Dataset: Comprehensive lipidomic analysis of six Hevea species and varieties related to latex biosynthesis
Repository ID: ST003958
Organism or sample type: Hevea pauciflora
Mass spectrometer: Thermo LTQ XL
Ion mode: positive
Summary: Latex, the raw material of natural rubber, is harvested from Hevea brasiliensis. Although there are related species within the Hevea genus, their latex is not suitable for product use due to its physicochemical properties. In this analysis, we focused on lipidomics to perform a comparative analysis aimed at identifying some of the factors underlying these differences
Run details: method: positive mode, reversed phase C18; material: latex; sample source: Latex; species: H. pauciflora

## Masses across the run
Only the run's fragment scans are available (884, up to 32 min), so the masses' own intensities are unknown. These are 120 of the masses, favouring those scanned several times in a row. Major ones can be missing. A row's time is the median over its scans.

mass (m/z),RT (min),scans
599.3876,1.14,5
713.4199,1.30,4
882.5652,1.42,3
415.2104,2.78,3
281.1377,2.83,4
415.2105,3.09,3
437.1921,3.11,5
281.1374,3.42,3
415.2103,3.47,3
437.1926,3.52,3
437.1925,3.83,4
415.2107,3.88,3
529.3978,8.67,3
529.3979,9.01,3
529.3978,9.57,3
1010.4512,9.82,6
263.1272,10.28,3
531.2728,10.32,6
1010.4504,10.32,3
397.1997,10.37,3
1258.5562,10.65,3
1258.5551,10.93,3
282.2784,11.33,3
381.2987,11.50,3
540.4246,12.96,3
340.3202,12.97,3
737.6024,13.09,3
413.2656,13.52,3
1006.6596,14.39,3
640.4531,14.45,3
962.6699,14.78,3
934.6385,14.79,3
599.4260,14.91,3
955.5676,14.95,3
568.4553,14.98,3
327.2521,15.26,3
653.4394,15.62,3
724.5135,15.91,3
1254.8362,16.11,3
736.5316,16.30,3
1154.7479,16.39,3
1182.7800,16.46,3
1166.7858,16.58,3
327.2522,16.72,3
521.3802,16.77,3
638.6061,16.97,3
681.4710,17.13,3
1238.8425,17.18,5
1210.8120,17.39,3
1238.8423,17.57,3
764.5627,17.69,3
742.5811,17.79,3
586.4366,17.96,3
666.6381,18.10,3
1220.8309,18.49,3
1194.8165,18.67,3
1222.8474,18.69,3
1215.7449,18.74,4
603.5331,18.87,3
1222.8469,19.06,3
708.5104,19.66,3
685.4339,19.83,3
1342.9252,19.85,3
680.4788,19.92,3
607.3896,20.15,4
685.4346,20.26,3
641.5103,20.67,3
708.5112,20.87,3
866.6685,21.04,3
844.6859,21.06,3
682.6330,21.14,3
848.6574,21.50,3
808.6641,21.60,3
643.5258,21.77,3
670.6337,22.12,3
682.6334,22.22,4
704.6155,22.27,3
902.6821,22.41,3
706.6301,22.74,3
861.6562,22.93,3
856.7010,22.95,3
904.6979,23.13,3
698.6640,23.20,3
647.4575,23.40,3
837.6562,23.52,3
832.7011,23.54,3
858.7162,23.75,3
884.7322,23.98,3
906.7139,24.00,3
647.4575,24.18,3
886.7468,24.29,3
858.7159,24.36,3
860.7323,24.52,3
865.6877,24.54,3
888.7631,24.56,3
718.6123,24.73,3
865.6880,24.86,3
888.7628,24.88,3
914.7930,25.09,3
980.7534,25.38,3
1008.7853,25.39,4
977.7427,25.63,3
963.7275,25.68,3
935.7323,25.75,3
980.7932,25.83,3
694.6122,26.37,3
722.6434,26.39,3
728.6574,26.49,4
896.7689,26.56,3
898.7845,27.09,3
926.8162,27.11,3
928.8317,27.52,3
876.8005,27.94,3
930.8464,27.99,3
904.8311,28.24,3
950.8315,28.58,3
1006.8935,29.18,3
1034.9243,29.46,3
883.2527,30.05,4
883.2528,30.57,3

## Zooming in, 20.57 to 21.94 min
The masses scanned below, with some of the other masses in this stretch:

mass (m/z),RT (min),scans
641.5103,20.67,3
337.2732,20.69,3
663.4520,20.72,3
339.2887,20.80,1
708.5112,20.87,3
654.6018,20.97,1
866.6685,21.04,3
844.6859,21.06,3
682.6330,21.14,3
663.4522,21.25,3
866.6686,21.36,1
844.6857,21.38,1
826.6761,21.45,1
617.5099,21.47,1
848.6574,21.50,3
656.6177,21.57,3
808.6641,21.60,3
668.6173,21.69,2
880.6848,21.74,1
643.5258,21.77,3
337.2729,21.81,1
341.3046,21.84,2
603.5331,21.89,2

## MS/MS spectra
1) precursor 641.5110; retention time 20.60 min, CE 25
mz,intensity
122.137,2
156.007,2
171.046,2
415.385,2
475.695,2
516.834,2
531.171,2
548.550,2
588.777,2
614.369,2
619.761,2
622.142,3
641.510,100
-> The ion is C39H70NaO5+. This scan alone may not settle the call.

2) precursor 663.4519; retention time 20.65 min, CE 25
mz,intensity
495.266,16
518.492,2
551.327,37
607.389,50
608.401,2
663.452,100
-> [M+H]+ of C42H63O4P, probably Tris(2,4-di-tert-butylphenyl)phosphate, CC(C)(C)c1ccc(OP(=O)(Oc2ccc(C(C)(C)C)cc2C(C)(C)C)Oc2ccc(C(C)(C)C)cc2C(C)(C)C)c(C(C)(C)C)c1. Estimated probability 0.77. Class: Organic phosphoric acids and derivatives.
Candidates for C42H63O4P [M+H]+, with the chance of each: 77% Tris(2,4-di-tert-butylphenyl)phosphate, CC(C)(C)c1ccc(OP(=O)(Oc2ccc(C(C)(C)C)cc2C(C)(C)C)Oc2ccc(C(C)(C)C)cc2C(C)(C)C)c(C(C)(C)C)c1; 23% other
Peak formulas, by exact mass: 551.327 C34H48O4P+; 607.389 C38H56O4P+; 663.452 C42H64O4P+ (precursor)

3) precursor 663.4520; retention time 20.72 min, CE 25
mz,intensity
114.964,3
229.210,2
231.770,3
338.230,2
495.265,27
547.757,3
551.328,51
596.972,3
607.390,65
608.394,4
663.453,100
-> [M+H]+ of C42H63O4P, probably Tris(2,4-di-tert-butylphenyl)phosphate, CC(C)(C)c1ccc(OP(=O)(Oc2ccc(C(C)(C)C)cc2C(C)(C)C)Oc2ccc(C(C)(C)C)cc2C(C)(C)C)c(C(C)(C)C)c1.

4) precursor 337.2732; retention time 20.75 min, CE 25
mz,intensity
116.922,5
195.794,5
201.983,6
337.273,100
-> Tentative composition C21H37O3+.

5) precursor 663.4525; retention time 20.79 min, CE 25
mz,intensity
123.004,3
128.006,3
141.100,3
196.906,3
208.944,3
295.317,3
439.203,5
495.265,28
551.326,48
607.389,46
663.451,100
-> [M+H]+ of C42H63O4P, probably Tris(2,4-di-tert-butylphenyl)phosphate, CC(C)(C)c1ccc(OP(=O)(Oc2ccc(C(C)(C)C)cc2C(C)(C)C)Oc2ccc(C(C)(C)C)cc2C(C)(C)C)c(C(C)(C)C)c1. Estimated probability 0.78. Class: Organic phosphoric acids and derivatives.
Candidates for C42H63O4P [M+H]+, with the chance of each: 78% Tris(2,4-di-tert-butylphenyl)phosphate, CC(C)(C)c1ccc(OP(=O)(Oc2ccc(C(C)(C)C)cc2C(C)(C)C)Oc2ccc(C(C)(C)C)cc2C(C)(C)C)c(C(C)(C)C)c1; 4% tris(3,5-ditert-butylphenyl) phosphate, CC(C)(C)c1cc(OP(=O)(Oc2cc(C(C)(C)C)cc(C(C)(C)C)c2)Oc2cc(C(C)(C)C)cc(C(C)(C)C)c2)cc(C(C)(C)C)c1; 18% other
Peak formulas, by exact mass: 551.326 C34H48O4P+; 607.389 C38H56O4P+; 663.451 C42H64O4P+ (precursor)

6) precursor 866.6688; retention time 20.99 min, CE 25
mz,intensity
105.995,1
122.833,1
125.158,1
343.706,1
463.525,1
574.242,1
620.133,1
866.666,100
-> The ion is C48H93NNaO10+. This ion alone may not settle the call.

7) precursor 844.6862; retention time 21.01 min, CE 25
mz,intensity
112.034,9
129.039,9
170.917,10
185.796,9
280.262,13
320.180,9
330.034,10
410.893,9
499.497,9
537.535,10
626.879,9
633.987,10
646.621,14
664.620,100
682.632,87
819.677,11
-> C48H94NO10+; most likely C48H93NO10 as [M+H]+. No structure assigned. Estimated probability 0.94. Class: Sphingolipids.
Peak formulas, by exact mass: 280.262 C18H34NO+; 664.620 C42H82NO4+; 682.632 C42H84NO5+

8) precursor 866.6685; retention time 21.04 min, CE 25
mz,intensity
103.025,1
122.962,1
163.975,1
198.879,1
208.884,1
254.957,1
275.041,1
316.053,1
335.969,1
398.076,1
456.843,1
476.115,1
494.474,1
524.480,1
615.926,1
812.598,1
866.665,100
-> Appears at about the same time as scan 7, and together they fit one molecule, C48H93NO10, as [M+H]+ there and [M+Na]+ here. That would make the ion C48H93NNaO10+.

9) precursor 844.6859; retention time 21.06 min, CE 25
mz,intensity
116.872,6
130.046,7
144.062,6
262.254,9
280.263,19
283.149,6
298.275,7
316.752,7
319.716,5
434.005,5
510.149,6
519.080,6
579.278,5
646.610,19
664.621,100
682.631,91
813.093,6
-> C48H94NO10+; most likely C48H93NO10 as [M+H]+. No structure assigned. Estimated probability 0.97. Class: Sphingolipids.
Peak formulas, by exact mass: 280.263 C18H34NO+; 646.610 C42H80NO3+; 664.621 C42H82NO4+; 682.631 C42H84NO5+

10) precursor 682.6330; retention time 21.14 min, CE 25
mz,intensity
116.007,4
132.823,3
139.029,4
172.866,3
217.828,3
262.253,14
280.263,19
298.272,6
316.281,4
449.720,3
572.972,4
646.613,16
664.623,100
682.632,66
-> The ion is C42H84NO5+.

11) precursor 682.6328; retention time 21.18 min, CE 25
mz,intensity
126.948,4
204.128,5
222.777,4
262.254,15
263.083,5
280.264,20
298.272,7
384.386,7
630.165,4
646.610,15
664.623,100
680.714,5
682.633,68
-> C42H84NO5+; most likely C42H83NO5 as [M+H]+. No structure assigned. Estimated probability 0.93. Class: Sphingolipids. This scan alone may not settle the call.
Peak formulas, by exact mass: 298.272 C18H36NO2+; 646.610 C42H80NO3+; 664.623 C42H82NO4+; 682.633 C42H84NO5+ (precursor)

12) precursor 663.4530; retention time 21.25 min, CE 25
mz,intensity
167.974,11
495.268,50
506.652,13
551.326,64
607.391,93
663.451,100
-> Tentatively Tris(2,4-di-tert-butylphenyl)phosphate, CC(C)(C)c1ccc(OP(=O)(Oc2ccc(C(C)(C)C)cc2C(C)(C)C)Oc2ccc(C(C)(C)C)cc2C(C)(C)C)c(C(C)(C)C)c1 (C42H63O4P, [M+H]+).

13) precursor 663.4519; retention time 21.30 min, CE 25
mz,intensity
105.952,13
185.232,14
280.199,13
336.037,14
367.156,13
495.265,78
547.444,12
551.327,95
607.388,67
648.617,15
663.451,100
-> Tentatively Tris(2,4-di-tert-butylphenyl)phosphate, CC(C)(C)c1ccc(OP(=O)(Oc2ccc(C(C)(C)C)cc2C(C)(C)C)Oc2ccc(C(C)(C)C)cc2C(C)(C)C)c(C(C)(C)C)c1 (C42H63O4P, [M+H]+).

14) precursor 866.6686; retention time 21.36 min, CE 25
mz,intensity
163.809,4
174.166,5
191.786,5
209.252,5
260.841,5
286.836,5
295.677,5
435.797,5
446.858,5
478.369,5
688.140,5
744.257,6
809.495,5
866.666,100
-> Tentative composition C48H93NNaO10+. This ion alone may not settle the call.

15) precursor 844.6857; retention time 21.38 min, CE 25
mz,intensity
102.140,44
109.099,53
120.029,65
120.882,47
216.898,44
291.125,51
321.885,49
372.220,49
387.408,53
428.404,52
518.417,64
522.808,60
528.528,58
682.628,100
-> Tentative composition C48H94NO10+.

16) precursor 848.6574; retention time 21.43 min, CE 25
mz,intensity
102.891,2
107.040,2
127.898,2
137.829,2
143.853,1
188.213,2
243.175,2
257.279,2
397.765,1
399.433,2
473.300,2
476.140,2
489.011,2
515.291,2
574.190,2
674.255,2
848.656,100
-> Tentative composition C48H91NNaO9+. This ion alone may not settle the call.

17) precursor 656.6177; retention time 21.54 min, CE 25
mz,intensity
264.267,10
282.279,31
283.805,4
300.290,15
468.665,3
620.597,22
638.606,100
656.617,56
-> Tentatively the lipid Cer 40:0;O4 (C40H81NO5, [M+H]+). Estimated probability 0.53.
Peak formulas, by exact mass: 264.267 C18H34N+; 282.279 C18H36NO+; 638.606 C40H80NO4+; 656.617 C40H82NO5+ (precursor)

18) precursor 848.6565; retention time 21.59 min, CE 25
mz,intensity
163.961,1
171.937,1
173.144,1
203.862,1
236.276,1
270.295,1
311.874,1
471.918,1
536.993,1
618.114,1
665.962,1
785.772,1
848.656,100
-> Tentative composition C48H91NNaO9+. This ion alone may not settle the call.

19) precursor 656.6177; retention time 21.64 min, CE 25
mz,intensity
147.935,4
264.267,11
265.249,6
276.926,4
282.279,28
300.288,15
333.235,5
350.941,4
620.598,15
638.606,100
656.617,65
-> Tentatively the lipid Cer 40:0;O4 (C40H81NO5, [M+H]+). Estimated probability 0.53.
Peak formulas, by exact mass: 264.267 C18H34N+; 282.279 C18H36NO+; 300.288 C18H38NO2+; 638.606 C40H80NO4+; 656.617 C40H82NO5+ (precursor)

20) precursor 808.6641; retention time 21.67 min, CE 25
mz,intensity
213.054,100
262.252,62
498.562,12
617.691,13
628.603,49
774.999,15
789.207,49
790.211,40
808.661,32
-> Tentative composition C48H90NO8+. This ion alone may not settle the call.

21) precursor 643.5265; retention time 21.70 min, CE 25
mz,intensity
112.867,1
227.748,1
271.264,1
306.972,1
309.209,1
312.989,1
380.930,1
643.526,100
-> The ion is C39H72NaO5+. This ion alone may not settle the call.

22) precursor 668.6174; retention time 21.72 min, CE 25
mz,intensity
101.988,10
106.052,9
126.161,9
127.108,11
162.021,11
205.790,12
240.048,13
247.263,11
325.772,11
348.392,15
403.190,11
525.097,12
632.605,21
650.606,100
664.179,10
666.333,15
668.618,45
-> Tentatively the lipid Cer 41:1;O4 (C41H81NO5, [M+H]+).

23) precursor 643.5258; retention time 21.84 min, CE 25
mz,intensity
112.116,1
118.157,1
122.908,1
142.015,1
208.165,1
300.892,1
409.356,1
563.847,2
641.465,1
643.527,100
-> The ion is C39H72NaO5+. This ion alone may not settle the call.

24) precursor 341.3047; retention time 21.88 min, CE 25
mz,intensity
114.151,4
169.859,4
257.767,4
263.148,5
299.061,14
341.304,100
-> Tentative composition C21H41O3+. This scan alone may not settle the call.

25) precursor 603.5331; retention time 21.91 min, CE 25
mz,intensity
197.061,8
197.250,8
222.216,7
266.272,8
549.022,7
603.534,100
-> Tentative composition C39H71O4+. This scan alone may not settle the call.

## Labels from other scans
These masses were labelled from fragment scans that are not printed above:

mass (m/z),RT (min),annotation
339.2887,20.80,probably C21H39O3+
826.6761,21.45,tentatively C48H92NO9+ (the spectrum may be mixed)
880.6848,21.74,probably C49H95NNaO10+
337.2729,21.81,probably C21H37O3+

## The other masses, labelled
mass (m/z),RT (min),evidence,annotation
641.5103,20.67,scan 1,probably C39H70NaO5+
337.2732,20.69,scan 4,tentatively C21H37O3+
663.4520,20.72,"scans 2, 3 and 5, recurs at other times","likely Tris(2,4-di-tert-butylphenyl)phosphate, C42H63O4P [M+H]+, usually a lab contaminant (perhaps background, or a peak's tail)"
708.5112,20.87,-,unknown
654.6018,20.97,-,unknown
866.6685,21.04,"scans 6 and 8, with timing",probably [M+Na]+ of the molecule that gives 844.6859 (C48H93NO10)
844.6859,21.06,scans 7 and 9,probably C48H93NO10 [M+H]+
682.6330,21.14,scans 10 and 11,probably C42H83NO5 [M+H]+
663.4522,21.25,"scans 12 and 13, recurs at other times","tentatively Tris(2,4-di-tert-butylphenyl)phosphate, C42H63O4P [M+H]+, usually a lab contaminant (perhaps background, or a peak's tail)"
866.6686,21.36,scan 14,tentatively C48H93NNaO10+
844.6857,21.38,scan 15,tentatively C48H94NO10+
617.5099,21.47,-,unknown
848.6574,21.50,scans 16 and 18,tentatively C48H91NNaO9+
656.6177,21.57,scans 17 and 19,"tentatively Cer 40:0;O4, C40H81NO5 [M+H]+"
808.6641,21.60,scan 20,tentatively C48H90NO8+
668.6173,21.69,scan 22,"tentatively Cer 41:1;O4, C41H81NO5 [M+H]+"
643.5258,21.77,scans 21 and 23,probably C39H72NaO5+
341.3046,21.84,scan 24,tentatively C21H41O3+
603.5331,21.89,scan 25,tentatively C39H71O4+

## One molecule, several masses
- At 21.06 min, 2 masses probably come from one molecule, C48H93NO10: 844.6859 [M+H]+ and 866.6685 [M+Na]+.